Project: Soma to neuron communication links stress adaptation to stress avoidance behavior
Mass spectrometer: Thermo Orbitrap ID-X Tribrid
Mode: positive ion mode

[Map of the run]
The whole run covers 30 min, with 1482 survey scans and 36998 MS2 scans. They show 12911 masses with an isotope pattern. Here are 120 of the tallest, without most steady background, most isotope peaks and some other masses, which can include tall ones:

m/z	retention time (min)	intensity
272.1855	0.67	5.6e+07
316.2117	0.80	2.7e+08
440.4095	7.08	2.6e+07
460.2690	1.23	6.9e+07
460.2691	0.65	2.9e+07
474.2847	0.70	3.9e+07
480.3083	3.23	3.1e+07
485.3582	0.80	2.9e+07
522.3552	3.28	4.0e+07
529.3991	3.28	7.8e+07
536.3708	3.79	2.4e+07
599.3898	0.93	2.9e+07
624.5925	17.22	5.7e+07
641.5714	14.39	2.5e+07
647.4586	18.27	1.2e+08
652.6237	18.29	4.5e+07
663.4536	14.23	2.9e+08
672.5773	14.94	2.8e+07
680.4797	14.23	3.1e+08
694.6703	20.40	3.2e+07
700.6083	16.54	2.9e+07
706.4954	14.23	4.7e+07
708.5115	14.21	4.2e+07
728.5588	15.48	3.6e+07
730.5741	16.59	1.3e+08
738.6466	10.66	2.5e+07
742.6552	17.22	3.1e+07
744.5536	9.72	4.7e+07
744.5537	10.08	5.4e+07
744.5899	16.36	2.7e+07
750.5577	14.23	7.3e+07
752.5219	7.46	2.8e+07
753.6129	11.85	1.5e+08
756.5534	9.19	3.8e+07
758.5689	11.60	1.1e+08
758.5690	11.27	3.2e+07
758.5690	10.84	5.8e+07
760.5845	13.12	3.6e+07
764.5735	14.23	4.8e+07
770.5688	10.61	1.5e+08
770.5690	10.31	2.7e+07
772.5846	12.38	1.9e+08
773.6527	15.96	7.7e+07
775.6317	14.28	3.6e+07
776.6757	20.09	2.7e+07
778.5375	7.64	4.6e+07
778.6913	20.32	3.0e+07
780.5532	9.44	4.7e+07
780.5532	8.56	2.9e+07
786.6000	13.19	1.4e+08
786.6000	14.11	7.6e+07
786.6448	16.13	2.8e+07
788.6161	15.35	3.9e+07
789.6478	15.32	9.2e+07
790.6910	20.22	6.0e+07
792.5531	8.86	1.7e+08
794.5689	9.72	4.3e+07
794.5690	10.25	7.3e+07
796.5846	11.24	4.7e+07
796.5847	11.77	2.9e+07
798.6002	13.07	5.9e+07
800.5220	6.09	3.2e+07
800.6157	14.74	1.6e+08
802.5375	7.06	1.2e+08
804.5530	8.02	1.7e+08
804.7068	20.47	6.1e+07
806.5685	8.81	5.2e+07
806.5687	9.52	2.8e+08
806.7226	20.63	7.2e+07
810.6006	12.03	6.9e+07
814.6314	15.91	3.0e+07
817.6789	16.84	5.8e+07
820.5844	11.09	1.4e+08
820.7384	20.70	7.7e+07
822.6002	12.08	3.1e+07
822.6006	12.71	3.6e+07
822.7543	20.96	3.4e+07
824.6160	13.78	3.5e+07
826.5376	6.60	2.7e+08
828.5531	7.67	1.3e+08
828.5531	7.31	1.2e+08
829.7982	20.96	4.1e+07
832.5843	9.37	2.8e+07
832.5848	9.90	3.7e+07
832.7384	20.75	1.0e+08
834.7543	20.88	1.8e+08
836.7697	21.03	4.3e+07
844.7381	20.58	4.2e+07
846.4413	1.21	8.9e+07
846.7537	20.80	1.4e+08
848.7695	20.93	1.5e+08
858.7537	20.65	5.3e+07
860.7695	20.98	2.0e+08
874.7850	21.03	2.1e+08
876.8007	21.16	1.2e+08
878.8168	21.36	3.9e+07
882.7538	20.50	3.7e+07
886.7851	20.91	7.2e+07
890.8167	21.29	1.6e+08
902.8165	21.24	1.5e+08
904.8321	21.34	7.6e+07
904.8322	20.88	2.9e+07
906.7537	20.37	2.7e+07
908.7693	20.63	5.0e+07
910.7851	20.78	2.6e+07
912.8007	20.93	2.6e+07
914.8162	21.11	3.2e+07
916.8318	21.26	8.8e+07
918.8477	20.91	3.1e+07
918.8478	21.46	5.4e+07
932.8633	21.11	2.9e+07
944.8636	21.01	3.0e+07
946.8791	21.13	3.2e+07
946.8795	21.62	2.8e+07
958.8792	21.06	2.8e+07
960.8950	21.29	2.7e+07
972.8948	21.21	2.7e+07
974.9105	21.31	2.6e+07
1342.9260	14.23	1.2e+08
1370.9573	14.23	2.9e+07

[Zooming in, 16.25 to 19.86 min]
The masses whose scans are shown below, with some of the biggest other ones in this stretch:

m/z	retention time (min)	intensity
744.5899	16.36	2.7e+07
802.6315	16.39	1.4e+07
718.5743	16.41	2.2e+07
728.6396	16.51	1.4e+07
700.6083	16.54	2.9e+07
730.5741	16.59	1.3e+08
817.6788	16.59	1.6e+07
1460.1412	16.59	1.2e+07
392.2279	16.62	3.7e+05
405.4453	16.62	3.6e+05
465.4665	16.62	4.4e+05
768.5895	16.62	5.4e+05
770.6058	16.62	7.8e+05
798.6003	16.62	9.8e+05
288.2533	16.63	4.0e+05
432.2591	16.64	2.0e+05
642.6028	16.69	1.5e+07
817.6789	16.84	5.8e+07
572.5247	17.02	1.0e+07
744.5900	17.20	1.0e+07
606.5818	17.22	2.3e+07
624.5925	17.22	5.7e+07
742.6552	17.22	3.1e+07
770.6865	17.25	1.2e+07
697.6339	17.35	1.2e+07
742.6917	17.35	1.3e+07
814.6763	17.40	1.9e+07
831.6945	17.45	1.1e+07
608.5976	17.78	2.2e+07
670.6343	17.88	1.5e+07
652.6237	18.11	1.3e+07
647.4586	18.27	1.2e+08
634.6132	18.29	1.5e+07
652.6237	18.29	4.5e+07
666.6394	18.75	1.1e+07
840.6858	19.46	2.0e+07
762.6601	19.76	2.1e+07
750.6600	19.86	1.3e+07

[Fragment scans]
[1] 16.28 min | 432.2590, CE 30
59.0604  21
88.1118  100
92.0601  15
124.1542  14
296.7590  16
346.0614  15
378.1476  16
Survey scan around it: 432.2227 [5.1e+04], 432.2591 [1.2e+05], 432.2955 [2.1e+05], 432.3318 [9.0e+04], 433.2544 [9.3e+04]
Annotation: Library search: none. Formula: undetermined. By mass alone: 88.1118 C5H14N+, 59.0604 C2H7N2+. The spectrum may be mixed.

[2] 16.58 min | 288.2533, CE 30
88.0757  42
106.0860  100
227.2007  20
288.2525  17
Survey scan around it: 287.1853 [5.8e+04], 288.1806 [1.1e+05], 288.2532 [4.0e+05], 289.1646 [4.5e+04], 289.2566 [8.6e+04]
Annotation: [M+H]+ of C16H33NO3: Lauryl diethanolamide, CCCCCCCCCCCC(=O)N(CCO)CCO, or an isomer much like it.
Structure candidates for C16H33NO3 [M+H]+, most likely first: 16% Lauryl diethanolamide, CCCCCCCCCCCC(=O)N(CCO)CCO; 84% none of these
Peak assignments: 88.0757 C4H10NO+; 106.0860 C4H12NO2+; 227.2007 C14H27O2+; 288.2525 precursor

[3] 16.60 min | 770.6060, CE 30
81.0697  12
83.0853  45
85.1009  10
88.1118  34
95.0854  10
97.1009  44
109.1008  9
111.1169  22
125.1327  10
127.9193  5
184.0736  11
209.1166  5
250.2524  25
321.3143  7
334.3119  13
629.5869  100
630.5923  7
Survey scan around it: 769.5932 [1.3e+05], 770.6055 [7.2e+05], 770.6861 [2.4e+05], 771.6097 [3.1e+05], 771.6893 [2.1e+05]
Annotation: Ion formula C44H85NO7P+; adduct and structure open. Likely class: Glycerophospholipids.
Peak assignments: 81.0697 C6H9+; 83.0853 C6H11+; 85.1009 C6H13+; 88.1118 C5H14N+; 95.0854 C7H11+; 97.1009 C7H13+; 109.1008 C8H13+; 111.1169 C8H15+; 125.1327 C9H17+; 184.0736 C5H15NO4P+; 209.1166 C12H17O3+; 250.2524 C17H32N+; 321.3143 C22H41O+; 629.5869 C42H77O3+

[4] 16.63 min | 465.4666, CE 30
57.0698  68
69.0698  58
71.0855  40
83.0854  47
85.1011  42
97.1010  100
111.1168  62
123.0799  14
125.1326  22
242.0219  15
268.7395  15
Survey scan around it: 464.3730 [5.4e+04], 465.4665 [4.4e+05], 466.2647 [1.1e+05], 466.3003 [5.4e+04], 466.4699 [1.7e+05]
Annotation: Ion formula probably C31H61O2+.
Peak assignments: 57.0698 C4H9+; 69.0698 C5H9+; 71.0855 C5H11+; 83.0854 C6H11+; 85.1011 C6H13+; 97.1010 C7H13+; 111.1168 C8H15+; 123.0799 C8H11O+; 125.1326 C9H17+

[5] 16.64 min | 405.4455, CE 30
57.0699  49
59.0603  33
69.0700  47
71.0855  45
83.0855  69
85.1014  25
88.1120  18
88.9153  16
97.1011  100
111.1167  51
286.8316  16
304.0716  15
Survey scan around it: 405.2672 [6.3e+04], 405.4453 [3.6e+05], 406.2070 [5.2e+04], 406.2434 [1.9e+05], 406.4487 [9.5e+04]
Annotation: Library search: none. Formula: undetermined. By mass alone: 111.1167 C8H15+, 97.1011 C7H13+, 88.1120 C5H14N+, 85.1014 C6H13+, 83.0855 C6H11+, 71.0855 C5H11+, 69.0700 C5H9+, 59.0603 C2H7N2+, 57.0699 C4H9+. The spectrum may be mixed.

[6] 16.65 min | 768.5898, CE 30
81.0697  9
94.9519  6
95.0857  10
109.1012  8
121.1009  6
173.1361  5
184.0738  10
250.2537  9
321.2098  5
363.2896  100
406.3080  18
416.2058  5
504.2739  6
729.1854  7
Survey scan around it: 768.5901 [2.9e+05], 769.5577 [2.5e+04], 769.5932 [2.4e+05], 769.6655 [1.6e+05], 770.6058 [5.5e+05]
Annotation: C44H83NO7P+; most likely C44H82NO7P as [M+H]+. No structure assigned. Likely class: Glycerophospholipids.
Peak assignments: 81.0697 C6H9+; 94.9519 O4P+; 95.0857 C7H11+; 109.1012 C8H13+; 121.1009 C9H13+; 184.0738 C5H15NO4P+; 363.2896 C23H39O3+; 406.3080 C21H45NO4P+

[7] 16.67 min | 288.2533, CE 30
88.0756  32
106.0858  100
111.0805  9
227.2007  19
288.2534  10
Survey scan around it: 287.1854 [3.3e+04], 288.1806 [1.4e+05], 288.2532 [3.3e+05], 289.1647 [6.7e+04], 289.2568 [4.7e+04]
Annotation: [M+H]+ of C16H33NO3: Lauryl diethanolamide, CCCCCCCCCCCC(=O)N(CCO)CCO, or an isomer much like it.
Structure candidates for C16H33NO3 [M+H]+, most likely first: 16% Lauryl diethanolamide, CCCCCCCCCCCC(=O)N(CCO)CCO; 84% none of these
Peak assignments: 88.0756 C4H10NO+; 106.0858 C4H12NO2+; 111.0805 C7H11O+; 227.2007 C14H27O2+; 288.2534 precursor

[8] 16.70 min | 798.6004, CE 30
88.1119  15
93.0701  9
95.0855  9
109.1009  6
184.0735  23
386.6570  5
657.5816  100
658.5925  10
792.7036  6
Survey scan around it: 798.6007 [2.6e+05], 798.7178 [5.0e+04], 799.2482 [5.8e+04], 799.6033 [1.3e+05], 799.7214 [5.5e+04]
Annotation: Ion formula C45H85NO8P+; adduct and structure open.
Peak assignments: 88.1119 C5H14N+; 93.0701 C7H9+; 95.0855 C7H11+; 109.1009 C8H13+; 184.0735 C5H15NO4P+; 657.5816 C43H77O4+

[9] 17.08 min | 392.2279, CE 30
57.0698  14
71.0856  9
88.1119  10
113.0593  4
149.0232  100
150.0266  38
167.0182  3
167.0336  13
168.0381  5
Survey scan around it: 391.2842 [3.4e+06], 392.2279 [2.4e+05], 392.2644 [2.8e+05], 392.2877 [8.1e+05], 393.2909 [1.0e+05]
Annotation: Ion formula probably C18H34NO8+. This ion alone may not settle the call. The spectrum may be mixed.
Peak assignments: 57.0698 C4H9+; 71.0856 C5H11+; 88.1119 C5H14N+; 149.0232 C8H5O3+; 167.0336 C8H7O4+

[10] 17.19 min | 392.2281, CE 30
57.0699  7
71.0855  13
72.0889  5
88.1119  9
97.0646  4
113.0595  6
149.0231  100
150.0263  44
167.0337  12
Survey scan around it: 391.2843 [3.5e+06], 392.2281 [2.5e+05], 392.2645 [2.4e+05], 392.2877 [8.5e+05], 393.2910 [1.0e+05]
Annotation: Ion formula probably C18H34NO8+. This ion alone may not settle the call. The spectrum may be mixed.
Peak assignments: 57.0699 C4H9+; 71.0855 C5H11+; 88.1119 C5H14N+; 113.0595 C6H9O2+; 149.0231 C8H5O3+; 167.0337 C8H7O4+

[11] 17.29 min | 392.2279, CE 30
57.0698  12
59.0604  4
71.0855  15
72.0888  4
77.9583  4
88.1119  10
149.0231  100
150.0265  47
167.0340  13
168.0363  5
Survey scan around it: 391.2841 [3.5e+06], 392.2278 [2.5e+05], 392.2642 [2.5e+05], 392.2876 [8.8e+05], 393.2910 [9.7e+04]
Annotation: Ion formula probably C18H34NO8+. This ion alone may not settle the call. The spectrum may be mixed.
Peak assignments: 57.0698 C4H9+; 71.0855 C5H11+; 88.1119 C5H14N+; 149.0231 C8H5O3+; 167.0340 C8H7O4+

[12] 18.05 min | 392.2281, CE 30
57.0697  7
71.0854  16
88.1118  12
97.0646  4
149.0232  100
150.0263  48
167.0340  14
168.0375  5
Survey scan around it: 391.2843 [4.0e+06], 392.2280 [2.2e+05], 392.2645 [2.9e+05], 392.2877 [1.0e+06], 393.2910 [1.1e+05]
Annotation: Ion formula probably C18H34NO8+. This ion alone may not settle the call. The spectrum may be mixed.
Peak assignments: 57.0697 C4H9+; 71.0854 C5H11+; 88.1118 C5H14N+; 149.0232 C8H5O3+; 167.0340 C8H7O4+

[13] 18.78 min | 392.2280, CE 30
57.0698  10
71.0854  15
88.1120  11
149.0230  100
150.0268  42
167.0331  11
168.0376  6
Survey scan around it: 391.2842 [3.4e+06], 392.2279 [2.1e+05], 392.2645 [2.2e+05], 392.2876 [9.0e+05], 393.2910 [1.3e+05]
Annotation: Ion formula probably C18H34NO8+. This ion alone may not settle the call. The spectrum may be mixed.
Peak assignments: 57.0698 C4H9+; 71.0854 C5H11+; 88.1120 C5H14N+; 149.0230 C8H5O3+; 167.0331 C8H7O4+

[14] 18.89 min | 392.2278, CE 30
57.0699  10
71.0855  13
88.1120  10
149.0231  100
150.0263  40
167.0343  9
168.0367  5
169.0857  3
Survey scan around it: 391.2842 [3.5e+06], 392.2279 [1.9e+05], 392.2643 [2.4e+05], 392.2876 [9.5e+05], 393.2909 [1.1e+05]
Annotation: Ion formula probably C18H34NO8+. This ion alone may not settle the call. The spectrum may be mixed.
Peak assignments: 57.0699 C4H9+; 71.0855 C5H11+; 88.1120 C5H14N+; 149.0231 C8H5O3+; 167.0343 C8H7O4+

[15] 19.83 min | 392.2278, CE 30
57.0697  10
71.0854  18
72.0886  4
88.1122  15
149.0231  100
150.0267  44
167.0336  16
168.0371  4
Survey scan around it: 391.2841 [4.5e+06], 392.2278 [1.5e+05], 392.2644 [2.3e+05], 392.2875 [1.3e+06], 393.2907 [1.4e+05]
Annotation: Ion formula probably C18H34NO8+. This spectrum alone may not be enough to confirm it. The spectrum may be mixed.
Peak assignments: 57.0697 C4H9+; 71.0854 C5H11+; 149.0231 C8H5O3+; 167.0336 C8H7O4+

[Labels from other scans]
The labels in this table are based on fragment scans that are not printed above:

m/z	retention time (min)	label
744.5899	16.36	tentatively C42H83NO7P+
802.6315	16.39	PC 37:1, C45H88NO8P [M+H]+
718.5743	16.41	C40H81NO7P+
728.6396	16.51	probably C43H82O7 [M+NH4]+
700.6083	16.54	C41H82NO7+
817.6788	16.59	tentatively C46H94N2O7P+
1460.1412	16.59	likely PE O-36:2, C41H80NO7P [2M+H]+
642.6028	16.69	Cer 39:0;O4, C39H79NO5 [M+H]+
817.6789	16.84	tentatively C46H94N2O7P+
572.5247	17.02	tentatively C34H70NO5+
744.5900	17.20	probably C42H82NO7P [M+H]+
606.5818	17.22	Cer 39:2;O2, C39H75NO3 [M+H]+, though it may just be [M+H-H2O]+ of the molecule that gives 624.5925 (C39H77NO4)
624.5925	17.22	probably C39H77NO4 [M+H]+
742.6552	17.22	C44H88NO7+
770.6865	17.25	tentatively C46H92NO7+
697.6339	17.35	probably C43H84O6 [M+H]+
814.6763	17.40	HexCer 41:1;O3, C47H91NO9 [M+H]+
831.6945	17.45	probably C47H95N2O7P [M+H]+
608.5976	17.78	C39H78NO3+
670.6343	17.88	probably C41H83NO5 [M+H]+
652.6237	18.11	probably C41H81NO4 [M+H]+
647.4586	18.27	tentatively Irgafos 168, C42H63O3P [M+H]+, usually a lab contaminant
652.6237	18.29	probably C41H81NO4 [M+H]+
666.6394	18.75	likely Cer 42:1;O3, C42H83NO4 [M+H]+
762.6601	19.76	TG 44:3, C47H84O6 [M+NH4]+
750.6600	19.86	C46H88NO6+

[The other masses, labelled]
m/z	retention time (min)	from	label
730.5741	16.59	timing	probably [M+H]+ of the molecule that gives 1460.1412 (likely PE O-36:2)
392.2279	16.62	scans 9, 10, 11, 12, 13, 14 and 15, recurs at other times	tentatively C18H34NO8+ (the spectrum may be mixed) (perhaps background, or a peak's tail)
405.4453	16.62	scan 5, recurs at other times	no label (perhaps background, or a peak's tail)
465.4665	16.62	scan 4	tentatively C31H61O2+
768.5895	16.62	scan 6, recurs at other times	probably C44H82NO7P [M+H]+ (perhaps background, or a peak's tail)
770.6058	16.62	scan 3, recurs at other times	C44H85NO7P+ (perhaps background, or a peak's tail)
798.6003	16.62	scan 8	C45H85NO8P+
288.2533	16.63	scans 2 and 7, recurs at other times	Lauryl diethanolamide or an isomer, C16H33NO3 [M+H]+, usually a lab contaminant (perhaps background, or a peak's tail)
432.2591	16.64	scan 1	no label
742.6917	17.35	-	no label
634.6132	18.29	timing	probably [M+H-H2O]+ of the molecule that gives 652.6237 (C41H81NO4)
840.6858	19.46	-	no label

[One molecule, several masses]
- At 16.59 min, 2 masses probably come from one molecule, likely PE O-36:2 (C41H80NO7P): 1460.1412 [2M+H]+ and 730.5741 [M+H]+.
- At 18.29 min, 2 masses probably come from one molecule, C41H81NO4: 652.6237 [M+H]+ and 634.6132 [M+H-H2O]+.